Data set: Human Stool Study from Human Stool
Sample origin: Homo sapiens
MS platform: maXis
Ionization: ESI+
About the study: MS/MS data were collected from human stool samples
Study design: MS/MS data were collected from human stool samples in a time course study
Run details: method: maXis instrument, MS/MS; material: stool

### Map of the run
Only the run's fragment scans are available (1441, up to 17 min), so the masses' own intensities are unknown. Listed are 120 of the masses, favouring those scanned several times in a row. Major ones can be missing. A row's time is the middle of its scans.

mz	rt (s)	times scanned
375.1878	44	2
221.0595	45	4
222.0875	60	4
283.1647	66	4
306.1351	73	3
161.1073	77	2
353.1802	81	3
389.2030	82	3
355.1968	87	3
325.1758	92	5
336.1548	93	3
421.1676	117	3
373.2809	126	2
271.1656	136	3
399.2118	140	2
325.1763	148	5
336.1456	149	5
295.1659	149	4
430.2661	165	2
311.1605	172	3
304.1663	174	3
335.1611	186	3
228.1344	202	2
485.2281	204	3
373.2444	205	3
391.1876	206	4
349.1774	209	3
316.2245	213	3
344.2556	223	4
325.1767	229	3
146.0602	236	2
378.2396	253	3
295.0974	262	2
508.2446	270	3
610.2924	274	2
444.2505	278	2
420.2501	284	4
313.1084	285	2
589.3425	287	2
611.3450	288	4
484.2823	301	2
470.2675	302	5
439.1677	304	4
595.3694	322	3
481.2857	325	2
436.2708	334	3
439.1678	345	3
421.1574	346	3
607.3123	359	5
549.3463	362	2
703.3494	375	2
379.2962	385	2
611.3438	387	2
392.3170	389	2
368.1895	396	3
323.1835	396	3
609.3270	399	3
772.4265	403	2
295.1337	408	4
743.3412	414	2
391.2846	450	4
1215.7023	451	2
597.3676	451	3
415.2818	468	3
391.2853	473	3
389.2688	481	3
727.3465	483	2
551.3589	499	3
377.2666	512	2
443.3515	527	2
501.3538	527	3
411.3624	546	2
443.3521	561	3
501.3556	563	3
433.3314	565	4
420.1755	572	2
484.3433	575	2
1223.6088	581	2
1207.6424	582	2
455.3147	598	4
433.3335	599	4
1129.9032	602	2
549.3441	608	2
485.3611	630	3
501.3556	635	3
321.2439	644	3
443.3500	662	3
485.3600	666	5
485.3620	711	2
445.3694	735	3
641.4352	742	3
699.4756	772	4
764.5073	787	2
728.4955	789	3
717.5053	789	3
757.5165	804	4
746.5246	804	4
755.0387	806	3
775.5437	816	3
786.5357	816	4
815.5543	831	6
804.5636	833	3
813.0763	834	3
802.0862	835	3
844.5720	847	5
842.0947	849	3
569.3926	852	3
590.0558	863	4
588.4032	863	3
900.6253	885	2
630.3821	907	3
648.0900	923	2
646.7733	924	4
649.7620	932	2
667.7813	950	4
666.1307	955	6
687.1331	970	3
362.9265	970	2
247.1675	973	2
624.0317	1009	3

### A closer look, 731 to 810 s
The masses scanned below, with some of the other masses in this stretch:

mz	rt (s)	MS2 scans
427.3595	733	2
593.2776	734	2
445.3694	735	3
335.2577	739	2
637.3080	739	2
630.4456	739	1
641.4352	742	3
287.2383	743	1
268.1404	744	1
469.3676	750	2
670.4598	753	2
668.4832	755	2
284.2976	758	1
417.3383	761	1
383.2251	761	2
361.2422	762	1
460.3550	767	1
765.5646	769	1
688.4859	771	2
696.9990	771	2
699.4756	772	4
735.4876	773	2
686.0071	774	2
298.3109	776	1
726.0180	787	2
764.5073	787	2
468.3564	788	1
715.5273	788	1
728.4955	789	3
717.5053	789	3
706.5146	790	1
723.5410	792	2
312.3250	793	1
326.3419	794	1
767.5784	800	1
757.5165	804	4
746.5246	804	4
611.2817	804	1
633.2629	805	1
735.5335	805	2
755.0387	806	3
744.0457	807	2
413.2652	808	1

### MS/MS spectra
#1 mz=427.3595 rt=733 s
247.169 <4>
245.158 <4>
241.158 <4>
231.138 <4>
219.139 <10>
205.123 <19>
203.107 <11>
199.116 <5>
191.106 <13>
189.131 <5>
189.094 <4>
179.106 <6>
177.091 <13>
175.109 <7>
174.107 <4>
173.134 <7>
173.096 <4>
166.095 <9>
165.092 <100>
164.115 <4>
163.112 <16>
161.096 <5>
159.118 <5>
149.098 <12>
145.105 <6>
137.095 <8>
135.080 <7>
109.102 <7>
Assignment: Composition C29H47O2+; not identified further. Estimated probability 0.94.
Peak formulas, by exact mass: 231.138: C15H19O2+; 219.139: C14H19O2+; 205.123: C13H17O2+; 203.107: C13H15O2+; 191.106: C12H15O2+; 179.106: C11H15O2+; 177.091: C11H13O2+; 173.134: C13H17+; 173.096: C12H13O+; 165.092: C10H13O2+; 163.112: C11H15O+; 161.096: C11H13O+; 159.118: C12H15+; 137.095: C9H13O+; 135.080: C9H11O+; 109.102: C8H13+
Possible structures for C29H46O2 [M+H]+ (probability): 0.42 CC(C)=CCCC(C)=CCCC(C)CCCC1(C)CCc2c(C)c(O)c(C)c(C)c2O1; 0.58 something else

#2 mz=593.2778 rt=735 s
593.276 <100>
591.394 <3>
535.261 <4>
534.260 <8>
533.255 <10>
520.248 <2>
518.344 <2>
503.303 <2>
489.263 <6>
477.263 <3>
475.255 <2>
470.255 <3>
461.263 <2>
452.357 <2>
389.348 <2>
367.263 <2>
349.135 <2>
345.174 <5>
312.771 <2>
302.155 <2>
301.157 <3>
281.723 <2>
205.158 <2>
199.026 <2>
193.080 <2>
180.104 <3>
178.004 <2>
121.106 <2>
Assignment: Ion formula probably C35H37N4O5+. This scan alone may not settle the call.

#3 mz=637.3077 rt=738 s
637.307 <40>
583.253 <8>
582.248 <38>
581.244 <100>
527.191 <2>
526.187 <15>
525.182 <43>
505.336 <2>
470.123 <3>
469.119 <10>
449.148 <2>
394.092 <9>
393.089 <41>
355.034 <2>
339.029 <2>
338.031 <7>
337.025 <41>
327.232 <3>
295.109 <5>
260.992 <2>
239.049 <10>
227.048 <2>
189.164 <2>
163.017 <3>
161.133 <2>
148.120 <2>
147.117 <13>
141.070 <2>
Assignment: Ion formula probably C33H51O8P2+. Estimated probability 0.58.
Peak formulas, by exact mass: 637.307: C33H51O8P2+ (precursor); 581.244: C29H43O8P2+; 525.182: C25H35O8P2+; 469.119: C21H27O8P2+; 393.089: C15H23O8P2+; 295.109: C15H20O4P+; 147.117: C11H15+
Possible structures for C33H50O8P2 [M+H]+ (probability): 0.47 CC(C)(C)c1ccc(OP2(=O)OCC3(CO2)COP(=O)(Oc2ccc(C(C)(C)C)cc2C(C)(C)C)OC3)c(C(C)(C)C)c1; 0.53 something else

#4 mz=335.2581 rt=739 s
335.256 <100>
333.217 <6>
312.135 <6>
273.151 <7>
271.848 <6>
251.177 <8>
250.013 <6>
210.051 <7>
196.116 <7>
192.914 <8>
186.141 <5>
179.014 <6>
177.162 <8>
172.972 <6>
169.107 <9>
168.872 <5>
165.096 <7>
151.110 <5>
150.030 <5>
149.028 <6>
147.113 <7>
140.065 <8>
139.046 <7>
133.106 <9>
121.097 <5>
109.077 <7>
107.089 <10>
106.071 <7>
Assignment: Ion formula probably C21H35O3+.

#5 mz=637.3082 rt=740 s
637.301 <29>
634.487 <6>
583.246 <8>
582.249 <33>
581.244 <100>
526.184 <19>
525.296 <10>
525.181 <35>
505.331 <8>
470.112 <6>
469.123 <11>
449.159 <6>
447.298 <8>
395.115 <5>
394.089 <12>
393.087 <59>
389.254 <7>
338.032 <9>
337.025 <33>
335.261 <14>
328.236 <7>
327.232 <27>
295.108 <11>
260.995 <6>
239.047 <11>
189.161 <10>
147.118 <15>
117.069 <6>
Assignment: Precursor loses C4H8 to 581.244. Low-mass fragments fit 117.069 C9H9+.

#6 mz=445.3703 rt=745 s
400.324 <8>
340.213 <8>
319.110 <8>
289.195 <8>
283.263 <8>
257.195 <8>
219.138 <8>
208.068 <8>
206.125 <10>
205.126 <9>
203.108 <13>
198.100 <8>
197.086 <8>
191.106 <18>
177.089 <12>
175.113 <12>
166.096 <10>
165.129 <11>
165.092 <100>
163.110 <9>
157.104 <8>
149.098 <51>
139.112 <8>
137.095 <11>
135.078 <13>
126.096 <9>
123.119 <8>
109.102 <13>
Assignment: Ion formula probably C29H49O3+. This scan alone may not settle the call. Estimated probability 0.75.
Peak formulas, by exact mass: 283.263: C18H35O2+; 219.138: C14H19O2+; 203.108: C13H15O2+; 191.106: C12H15O2+; 165.092: C10H13O2+; 139.112: C9H15O+; 109.102: C8H13+

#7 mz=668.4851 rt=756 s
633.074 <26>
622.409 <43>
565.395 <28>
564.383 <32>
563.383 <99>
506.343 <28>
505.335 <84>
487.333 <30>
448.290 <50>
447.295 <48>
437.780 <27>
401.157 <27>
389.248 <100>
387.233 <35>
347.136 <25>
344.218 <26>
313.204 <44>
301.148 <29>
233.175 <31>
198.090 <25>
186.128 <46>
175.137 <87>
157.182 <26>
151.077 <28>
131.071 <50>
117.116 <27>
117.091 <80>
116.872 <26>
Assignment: Low-mass fragments fit 131.071 C6H11O3+, 117.091 C6H13O2+.

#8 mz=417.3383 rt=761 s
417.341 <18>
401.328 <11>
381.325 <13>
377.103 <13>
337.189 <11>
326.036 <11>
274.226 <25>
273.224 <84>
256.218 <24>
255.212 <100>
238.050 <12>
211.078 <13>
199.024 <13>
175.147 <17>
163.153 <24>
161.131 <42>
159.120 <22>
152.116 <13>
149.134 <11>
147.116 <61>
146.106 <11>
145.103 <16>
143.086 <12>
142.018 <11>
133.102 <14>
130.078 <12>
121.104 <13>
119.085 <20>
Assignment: [M+H]+ of C27H44O3; a weak lead is Tigogenin, CC1CCC2(OC1)OC1CC3C4CCC5CC(O)CCC5(C)C4CCC3(C)C1C2C or something close to it.

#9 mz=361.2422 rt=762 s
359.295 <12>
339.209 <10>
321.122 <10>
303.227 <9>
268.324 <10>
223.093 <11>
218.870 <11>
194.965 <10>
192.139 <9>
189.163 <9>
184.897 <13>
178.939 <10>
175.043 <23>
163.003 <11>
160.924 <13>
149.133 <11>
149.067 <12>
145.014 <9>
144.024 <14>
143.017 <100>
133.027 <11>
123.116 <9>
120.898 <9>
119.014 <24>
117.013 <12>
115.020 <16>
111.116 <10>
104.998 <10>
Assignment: Low-mass fragments fit 149.133 C11H17+, 145.014 C5H5O5+, 111.116 C8H15+.

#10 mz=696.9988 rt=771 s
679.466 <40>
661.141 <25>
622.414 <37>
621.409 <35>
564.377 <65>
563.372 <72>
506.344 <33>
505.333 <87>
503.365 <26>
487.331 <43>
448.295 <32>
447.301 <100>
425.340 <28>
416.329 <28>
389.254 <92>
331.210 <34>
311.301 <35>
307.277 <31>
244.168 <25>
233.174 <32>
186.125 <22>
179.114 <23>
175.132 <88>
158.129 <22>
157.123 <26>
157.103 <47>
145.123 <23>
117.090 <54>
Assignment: Low-mass fragments fit 157.123 C9H17O2+, 145.123 C8H17O2+.

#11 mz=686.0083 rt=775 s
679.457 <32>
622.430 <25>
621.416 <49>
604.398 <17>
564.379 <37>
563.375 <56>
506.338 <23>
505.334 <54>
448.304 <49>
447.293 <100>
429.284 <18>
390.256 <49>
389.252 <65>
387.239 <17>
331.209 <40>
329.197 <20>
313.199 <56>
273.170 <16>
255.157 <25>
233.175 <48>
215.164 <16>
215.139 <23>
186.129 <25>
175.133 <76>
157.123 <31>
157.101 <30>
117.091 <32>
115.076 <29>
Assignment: Low-mass fragments fit 157.101 C12H13+, 115.076 C6H11O2+.

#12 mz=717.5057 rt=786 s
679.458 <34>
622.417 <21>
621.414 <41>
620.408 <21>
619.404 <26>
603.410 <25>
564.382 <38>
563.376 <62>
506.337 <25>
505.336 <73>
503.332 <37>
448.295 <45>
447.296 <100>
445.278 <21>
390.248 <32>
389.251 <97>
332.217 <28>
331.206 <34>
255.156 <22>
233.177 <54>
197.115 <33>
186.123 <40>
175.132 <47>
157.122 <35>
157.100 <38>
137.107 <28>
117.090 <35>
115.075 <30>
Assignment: Low-mass fragments fit 137.107 C8H13N2+.

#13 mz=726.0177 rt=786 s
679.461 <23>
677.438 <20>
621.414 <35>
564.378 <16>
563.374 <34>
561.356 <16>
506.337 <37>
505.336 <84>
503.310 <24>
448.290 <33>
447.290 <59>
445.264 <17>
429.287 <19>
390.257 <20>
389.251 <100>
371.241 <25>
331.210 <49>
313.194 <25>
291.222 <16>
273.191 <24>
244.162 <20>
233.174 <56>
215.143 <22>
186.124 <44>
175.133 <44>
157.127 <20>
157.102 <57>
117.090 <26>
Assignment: Low-mass fragments fit 157.102 C12H13+.

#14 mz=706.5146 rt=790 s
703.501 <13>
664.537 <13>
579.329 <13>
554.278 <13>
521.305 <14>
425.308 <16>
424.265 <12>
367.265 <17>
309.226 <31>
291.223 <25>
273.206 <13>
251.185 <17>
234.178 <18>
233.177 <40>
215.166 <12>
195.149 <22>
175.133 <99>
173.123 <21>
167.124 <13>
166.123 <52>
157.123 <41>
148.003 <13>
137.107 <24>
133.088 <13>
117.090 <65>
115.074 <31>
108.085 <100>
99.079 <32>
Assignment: Low-mass fragments fit 166.123 C10H16NO+, 157.123 C9H17O2+, 137.107 C8H13N2+.

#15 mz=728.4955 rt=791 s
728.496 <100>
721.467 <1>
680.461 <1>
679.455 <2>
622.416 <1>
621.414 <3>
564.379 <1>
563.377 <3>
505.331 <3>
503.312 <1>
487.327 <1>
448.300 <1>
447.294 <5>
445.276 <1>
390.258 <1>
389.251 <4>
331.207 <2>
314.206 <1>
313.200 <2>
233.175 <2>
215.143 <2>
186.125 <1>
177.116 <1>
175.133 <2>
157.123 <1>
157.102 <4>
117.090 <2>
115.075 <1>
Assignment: Low-mass fragments fit 157.123 C9H17O2+, 157.102 C12H13+.

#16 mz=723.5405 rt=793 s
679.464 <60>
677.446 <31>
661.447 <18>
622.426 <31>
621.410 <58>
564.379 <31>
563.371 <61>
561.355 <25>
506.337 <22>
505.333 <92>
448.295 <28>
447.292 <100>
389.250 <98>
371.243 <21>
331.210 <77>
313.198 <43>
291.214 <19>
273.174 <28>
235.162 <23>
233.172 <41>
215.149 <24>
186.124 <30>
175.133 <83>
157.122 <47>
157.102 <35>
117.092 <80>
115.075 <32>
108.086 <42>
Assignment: Low-mass fragments fit 157.102 C12H13+, 117.092 C6H13O2+.

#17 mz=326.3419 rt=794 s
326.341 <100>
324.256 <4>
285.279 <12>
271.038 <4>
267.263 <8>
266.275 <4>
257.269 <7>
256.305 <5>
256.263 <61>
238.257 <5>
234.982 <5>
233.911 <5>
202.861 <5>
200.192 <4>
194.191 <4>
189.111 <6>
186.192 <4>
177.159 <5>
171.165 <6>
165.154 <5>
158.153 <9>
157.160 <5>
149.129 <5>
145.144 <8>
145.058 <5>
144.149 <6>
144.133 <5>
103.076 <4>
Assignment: Likely amylamine-C16:0, CCCCCCCCCCCCCCCC(=O)NCCCCC or a close isomer (C21H43NO, [M+H]+). Estimated probability 0.74.
Peak formulas, by exact mass: 326.341: C21H44NO+ (precursor); 256.263: C16H34NO+; 158.153: C9H20NO+

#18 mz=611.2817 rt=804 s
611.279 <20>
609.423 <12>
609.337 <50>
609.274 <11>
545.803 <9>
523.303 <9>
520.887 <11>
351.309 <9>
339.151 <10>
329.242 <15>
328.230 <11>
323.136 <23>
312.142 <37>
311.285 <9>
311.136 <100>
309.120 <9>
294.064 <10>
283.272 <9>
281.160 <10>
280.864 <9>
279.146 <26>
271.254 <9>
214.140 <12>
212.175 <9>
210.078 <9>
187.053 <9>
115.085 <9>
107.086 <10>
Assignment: Low-mass fragments fit 115.085 C5H11N2O+, 107.086 C8H11+.

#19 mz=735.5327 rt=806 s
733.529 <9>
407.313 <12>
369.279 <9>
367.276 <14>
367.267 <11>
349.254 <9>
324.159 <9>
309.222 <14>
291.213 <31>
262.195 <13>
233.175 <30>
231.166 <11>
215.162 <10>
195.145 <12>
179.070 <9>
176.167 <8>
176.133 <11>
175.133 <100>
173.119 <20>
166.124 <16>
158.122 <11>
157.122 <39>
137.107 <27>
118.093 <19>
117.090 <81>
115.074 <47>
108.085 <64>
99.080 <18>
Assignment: Low-mass fragments fit 137.107 C8H13N2+.

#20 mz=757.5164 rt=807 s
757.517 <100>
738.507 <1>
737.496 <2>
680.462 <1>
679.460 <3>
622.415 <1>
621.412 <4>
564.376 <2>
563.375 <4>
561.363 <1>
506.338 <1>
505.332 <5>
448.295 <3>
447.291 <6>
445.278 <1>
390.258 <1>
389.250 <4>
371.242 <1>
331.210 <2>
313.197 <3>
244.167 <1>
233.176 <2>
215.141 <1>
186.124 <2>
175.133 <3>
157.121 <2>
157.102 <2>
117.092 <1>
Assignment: Low-mass fragments fit 157.102 C12H13+, 117.092 C6H13O2+.

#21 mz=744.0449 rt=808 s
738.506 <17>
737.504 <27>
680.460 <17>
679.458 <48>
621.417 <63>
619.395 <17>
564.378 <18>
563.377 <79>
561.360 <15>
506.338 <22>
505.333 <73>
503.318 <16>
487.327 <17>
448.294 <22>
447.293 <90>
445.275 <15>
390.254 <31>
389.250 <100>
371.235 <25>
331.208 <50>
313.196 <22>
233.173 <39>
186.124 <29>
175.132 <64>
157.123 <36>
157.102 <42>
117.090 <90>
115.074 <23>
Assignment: Low-mass fragments fit 157.123 C9H17O2+, 157.102 C12H13+.

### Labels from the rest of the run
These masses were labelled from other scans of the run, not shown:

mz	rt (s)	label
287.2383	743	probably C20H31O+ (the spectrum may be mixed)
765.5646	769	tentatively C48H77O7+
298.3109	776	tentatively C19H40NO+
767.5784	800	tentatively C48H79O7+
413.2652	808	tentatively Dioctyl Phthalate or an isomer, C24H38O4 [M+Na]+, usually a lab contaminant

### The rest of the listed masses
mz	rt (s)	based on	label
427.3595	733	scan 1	C29H47O2+
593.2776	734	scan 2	tentatively C35H37N4O5+
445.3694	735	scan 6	tentatively C29H49O3+
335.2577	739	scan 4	tentatively C21H35O3+
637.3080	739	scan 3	tentatively C33H51O8P2+
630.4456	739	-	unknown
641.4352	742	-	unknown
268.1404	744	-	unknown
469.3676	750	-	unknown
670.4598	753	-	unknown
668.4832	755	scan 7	unknown
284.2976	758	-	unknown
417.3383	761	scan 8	tentatively Tigogenin or an isomer, C27H44O3 [M+H]+
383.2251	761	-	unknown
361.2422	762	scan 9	unknown
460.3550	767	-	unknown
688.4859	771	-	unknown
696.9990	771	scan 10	unknown
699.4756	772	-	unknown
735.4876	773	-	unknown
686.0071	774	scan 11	unknown
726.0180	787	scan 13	unknown
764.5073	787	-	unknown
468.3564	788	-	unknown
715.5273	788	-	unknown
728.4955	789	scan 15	unknown
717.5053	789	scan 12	unknown
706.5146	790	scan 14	unknown
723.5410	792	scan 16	unknown
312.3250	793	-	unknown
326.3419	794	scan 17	likely amylamine-C16:0 or an isomer, C21H43NO [M+H]+, usually a lab contaminant
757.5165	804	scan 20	unknown
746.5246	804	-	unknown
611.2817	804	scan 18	unknown
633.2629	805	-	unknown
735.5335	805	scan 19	unknown
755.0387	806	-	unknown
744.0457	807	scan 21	unknown